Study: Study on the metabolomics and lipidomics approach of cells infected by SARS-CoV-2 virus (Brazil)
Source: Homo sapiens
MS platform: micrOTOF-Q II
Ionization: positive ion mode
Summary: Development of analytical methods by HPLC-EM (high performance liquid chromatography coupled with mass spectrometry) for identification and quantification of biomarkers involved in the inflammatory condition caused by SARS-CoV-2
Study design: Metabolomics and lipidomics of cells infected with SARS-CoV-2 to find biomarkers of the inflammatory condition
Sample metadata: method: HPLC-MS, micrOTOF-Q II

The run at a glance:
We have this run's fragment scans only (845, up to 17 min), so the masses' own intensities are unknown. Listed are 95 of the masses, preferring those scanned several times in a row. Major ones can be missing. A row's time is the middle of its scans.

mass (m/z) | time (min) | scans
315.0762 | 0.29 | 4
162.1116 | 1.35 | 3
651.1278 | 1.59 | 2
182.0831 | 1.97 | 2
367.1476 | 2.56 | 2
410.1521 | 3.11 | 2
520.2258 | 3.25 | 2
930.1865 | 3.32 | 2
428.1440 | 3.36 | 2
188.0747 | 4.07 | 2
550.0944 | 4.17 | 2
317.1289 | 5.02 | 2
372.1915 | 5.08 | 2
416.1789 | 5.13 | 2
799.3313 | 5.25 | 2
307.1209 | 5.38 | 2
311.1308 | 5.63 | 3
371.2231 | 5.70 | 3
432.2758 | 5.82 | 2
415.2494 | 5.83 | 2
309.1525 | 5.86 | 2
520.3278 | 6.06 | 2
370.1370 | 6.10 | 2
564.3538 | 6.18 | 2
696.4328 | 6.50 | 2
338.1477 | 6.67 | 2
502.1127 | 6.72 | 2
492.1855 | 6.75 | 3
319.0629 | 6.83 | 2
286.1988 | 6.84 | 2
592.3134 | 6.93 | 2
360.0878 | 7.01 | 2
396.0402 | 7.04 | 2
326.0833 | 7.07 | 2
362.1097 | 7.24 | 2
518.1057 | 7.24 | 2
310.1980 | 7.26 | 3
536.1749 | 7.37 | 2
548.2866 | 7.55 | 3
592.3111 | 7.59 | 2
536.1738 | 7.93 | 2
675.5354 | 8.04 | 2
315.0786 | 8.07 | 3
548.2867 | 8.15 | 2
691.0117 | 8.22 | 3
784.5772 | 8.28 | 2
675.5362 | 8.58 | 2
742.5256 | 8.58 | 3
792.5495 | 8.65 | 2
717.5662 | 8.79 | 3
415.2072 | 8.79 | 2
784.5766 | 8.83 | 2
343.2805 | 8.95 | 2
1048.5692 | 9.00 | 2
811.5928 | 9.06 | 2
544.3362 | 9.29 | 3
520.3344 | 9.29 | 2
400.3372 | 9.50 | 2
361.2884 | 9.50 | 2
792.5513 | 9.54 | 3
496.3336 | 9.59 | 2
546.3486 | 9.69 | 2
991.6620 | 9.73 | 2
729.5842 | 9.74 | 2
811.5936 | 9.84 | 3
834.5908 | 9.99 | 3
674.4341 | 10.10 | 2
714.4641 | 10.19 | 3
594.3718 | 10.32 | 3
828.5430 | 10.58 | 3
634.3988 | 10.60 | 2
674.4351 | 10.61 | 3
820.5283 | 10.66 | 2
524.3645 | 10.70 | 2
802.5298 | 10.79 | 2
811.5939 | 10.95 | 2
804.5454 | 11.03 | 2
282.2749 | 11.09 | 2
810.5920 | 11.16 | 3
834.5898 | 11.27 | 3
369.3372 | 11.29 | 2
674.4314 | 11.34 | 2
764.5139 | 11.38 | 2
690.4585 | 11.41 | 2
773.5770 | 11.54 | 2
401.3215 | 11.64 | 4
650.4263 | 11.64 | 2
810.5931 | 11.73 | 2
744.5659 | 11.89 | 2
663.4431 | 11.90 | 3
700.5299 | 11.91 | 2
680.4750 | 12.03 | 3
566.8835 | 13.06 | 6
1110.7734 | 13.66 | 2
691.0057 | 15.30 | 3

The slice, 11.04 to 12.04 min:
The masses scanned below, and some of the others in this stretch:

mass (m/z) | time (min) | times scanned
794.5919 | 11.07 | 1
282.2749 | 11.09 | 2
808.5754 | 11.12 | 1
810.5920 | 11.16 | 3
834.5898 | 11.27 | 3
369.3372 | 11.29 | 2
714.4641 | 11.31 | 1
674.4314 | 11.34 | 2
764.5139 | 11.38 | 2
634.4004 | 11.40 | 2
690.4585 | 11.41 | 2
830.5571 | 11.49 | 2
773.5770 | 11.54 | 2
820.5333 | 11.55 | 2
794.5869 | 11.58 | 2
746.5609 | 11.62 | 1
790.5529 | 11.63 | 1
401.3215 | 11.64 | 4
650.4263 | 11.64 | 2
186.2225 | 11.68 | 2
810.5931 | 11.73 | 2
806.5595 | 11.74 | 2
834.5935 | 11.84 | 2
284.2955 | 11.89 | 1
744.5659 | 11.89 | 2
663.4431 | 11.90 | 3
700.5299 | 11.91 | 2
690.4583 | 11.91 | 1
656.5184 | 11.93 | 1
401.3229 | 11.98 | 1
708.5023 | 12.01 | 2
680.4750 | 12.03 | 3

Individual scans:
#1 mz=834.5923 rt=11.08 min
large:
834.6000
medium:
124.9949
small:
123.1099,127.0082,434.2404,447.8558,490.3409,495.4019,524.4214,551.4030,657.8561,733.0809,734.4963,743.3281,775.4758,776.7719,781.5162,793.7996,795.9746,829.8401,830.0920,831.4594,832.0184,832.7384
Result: Best ion formula, uncertain: C48H85NO8P+. A better scan would help confirm this.

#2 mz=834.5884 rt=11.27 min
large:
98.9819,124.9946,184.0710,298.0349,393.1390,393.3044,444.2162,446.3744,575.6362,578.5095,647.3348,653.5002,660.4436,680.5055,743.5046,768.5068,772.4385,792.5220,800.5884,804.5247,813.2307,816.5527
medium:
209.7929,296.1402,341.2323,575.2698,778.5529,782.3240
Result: Best ion formula, uncertain: C48H85NO8P+. A better scan would help confirm this.

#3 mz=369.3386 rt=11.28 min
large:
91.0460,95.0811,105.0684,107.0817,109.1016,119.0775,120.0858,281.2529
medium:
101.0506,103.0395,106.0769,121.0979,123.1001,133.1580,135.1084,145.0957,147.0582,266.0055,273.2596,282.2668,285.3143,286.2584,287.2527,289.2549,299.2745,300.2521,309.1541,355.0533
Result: Fragments with one fitting formula: 145.0957 C6H13N2O2+, 109.1016 C8H13+.

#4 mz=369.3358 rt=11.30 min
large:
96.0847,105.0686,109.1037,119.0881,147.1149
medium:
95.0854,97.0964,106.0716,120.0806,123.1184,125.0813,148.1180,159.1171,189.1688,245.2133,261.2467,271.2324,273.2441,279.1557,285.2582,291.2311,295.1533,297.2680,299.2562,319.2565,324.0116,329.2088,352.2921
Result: Fragments with one fitting formula: 159.1171 C12H15+, 120.0806 C8H10N+, 95.0854 C7H11+.

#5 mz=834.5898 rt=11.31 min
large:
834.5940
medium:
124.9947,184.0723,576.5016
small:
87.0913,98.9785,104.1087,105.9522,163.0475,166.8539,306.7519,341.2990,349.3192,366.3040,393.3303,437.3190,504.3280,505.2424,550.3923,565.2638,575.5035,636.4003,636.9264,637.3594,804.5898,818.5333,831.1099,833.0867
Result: PC 40:6, C48H84NO8P, [M+H]+; phosphatidylcholine by its class-specific fragments.
Fragment ions: 834.5940 = C48H85NO8P+ (precursor) | 804.5898 = C47H83NO7P+ | 636.4003 = C35H59NO7P+ | 184.0723 = C5H15NO4P+

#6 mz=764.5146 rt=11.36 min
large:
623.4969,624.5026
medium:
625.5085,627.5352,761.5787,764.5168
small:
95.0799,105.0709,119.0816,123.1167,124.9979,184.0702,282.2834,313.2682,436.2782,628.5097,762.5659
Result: Level 3: PE 38:6 | C43H74NO8P | [M+H]+.
Fragment ions: 764.5168 = C43H75NO8P+ (precursor) | 627.5352 = C41H71O4+

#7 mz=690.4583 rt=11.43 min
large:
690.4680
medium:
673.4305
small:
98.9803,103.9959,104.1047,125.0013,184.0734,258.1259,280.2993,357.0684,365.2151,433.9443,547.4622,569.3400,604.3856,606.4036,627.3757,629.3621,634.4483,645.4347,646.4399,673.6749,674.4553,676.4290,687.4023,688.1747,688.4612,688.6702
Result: Mass differences fit NH3 to 673.4305.

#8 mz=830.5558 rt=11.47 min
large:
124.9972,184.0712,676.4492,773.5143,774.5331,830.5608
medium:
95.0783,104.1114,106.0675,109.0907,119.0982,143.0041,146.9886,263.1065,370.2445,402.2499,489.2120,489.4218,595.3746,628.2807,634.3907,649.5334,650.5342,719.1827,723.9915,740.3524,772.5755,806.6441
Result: Best ion formula, uncertain: C46H82NNaO8P+. This ion alone may not settle the call.

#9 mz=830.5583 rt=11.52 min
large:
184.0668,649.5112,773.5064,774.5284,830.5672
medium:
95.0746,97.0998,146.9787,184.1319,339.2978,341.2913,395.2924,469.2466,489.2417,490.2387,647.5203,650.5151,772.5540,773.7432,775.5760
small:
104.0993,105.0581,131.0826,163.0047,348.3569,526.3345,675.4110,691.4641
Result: Composition C46H82NNaO8P+; not identified further. This ion alone may not settle the call.

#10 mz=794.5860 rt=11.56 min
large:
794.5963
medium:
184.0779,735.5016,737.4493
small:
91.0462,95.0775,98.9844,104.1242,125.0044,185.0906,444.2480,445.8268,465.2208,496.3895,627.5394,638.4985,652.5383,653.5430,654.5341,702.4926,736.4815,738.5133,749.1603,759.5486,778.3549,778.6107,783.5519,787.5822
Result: Best ion formula, uncertain: C42H85NO10P+.

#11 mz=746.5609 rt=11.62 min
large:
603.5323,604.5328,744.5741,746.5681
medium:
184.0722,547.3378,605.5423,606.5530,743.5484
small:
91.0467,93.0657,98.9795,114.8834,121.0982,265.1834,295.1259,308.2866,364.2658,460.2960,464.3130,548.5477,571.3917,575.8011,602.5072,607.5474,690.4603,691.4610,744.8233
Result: Best ion formula, uncertain: C41H81NO8P+. Likely class: Glycerophospholipids.
Fragment ions: 746.5681 = C41H81NO8P+ (precursor) | 606.5530 = C35H77NO4P+ | 603.5323 = C39H71O4+ | 547.3378 = C28H52O8P+ | 464.3130 = C23H47NO6P+ | 184.0722 = C5H15NO4P+

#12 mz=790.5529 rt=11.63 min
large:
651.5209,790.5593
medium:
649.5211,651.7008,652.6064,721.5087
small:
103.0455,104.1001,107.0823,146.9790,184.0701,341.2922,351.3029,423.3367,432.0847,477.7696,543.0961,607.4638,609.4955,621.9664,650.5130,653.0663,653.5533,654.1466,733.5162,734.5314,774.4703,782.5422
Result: Best ion formula, uncertain: C42H81NO10P+.

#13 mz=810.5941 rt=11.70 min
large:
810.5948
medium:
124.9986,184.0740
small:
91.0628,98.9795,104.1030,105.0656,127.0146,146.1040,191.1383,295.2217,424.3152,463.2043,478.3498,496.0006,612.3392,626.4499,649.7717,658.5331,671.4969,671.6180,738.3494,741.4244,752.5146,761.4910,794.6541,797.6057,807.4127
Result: phosphatidylcholine; PC 38:4; C46H84NO8P; [M+H]+.
Fragment ions: 810.5948 = C46H85NO8P+ (precursor) | 752.5146 = C42H75NO8P+ | 671.4969 = C38H72O7P+ | 626.4499 = C35H65NO6P+ | 478.3498 = C28H48NO5+ | 424.3152 = C21H47NO5P+ | 127.0146 = C2H8O4P+ | 124.9986 = C2H6O4P+

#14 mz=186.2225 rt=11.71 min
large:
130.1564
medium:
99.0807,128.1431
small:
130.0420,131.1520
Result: Fragments with one fitting formula: 128.1431 C8H18N+.

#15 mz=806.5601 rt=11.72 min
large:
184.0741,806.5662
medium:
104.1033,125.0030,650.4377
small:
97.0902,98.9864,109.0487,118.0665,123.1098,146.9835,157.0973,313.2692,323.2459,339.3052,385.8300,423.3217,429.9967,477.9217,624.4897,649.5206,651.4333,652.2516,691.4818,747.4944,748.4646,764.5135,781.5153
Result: C46H81NO8P+; most likely C46H80NO8P as [M+H]+. No structure assigned.
Fragment ions: 806.5662 = C46H81NO8P+ (precursor) | 764.5135 = C43H75NO8P+ | 747.4944 = C43H72O8P+ | 691.4818 = C44H68O4P+ | 651.4333 = C37H64O7P+ | 649.5206 = C43H69O4+ | 339.3052 = C25H39+ | 146.9835 = C4H4O4P+ | 109.0487 = C3H9O4+

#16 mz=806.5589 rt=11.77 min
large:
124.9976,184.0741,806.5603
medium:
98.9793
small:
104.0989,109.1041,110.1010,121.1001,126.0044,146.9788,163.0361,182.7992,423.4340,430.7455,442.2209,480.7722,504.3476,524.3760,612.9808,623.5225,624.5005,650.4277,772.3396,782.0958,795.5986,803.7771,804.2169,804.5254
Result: Likely the lipid PC 38:6 (C46H80NO8P, [M+H]+).

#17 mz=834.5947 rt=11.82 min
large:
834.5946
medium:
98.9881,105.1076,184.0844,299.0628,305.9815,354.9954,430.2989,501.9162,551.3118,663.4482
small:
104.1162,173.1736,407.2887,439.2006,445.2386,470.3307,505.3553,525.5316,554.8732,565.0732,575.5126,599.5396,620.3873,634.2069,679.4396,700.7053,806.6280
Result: Best ion formula, uncertain: C48H85NO8P+. A better scan would help confirm this.

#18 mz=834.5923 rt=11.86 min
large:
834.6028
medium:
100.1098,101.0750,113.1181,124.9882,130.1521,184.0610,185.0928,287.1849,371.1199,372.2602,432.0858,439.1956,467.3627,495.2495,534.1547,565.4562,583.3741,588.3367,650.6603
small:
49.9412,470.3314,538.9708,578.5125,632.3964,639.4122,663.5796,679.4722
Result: Best ion formula, uncertain: C48H85NO8P+. A better scan would help confirm this.

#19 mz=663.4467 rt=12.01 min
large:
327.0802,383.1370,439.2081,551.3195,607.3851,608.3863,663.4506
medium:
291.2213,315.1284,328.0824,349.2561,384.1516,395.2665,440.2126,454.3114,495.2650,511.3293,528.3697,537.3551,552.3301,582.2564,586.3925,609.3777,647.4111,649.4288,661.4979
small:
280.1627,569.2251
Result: C42H64O4P+; most likely C42H63O4P as [M+H]+. No structure assigned.

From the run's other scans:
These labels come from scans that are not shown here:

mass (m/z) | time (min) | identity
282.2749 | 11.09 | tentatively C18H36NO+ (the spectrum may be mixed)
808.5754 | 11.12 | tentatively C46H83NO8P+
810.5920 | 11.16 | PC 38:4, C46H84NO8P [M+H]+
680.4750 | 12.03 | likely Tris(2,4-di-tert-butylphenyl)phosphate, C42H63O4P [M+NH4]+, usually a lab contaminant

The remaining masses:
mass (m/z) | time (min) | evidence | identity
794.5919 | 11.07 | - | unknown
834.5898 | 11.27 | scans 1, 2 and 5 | PC 40:6, C48H84NO8P [M+H]+
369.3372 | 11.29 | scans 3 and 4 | unknown
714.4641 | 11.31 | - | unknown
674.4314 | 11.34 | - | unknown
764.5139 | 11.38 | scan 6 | PE 38:6, C43H74NO8P [M+H]+
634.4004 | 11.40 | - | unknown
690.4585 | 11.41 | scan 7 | unknown
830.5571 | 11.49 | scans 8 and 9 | tentatively C46H82NNaO8P+
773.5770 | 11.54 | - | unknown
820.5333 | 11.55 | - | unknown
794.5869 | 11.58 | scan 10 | tentatively C42H85NO10P+
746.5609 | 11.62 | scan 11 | tentatively C41H81NO8P+
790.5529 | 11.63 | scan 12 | tentatively C42H81NO10P+
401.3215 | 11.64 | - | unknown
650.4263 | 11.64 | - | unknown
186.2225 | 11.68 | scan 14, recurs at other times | unknown (perhaps background, or a peak's tail)
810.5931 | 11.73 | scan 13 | PC 38:4, C46H84NO8P [M+H]+
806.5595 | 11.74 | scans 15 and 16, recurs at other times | likely PC 38:6, C46H80NO8P [M+H]+ (perhaps background, or a peak's tail)
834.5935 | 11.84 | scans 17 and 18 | tentatively C48H85NO8P+
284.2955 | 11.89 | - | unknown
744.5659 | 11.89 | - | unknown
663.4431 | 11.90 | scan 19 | probably C42H63O4P [M+H]+
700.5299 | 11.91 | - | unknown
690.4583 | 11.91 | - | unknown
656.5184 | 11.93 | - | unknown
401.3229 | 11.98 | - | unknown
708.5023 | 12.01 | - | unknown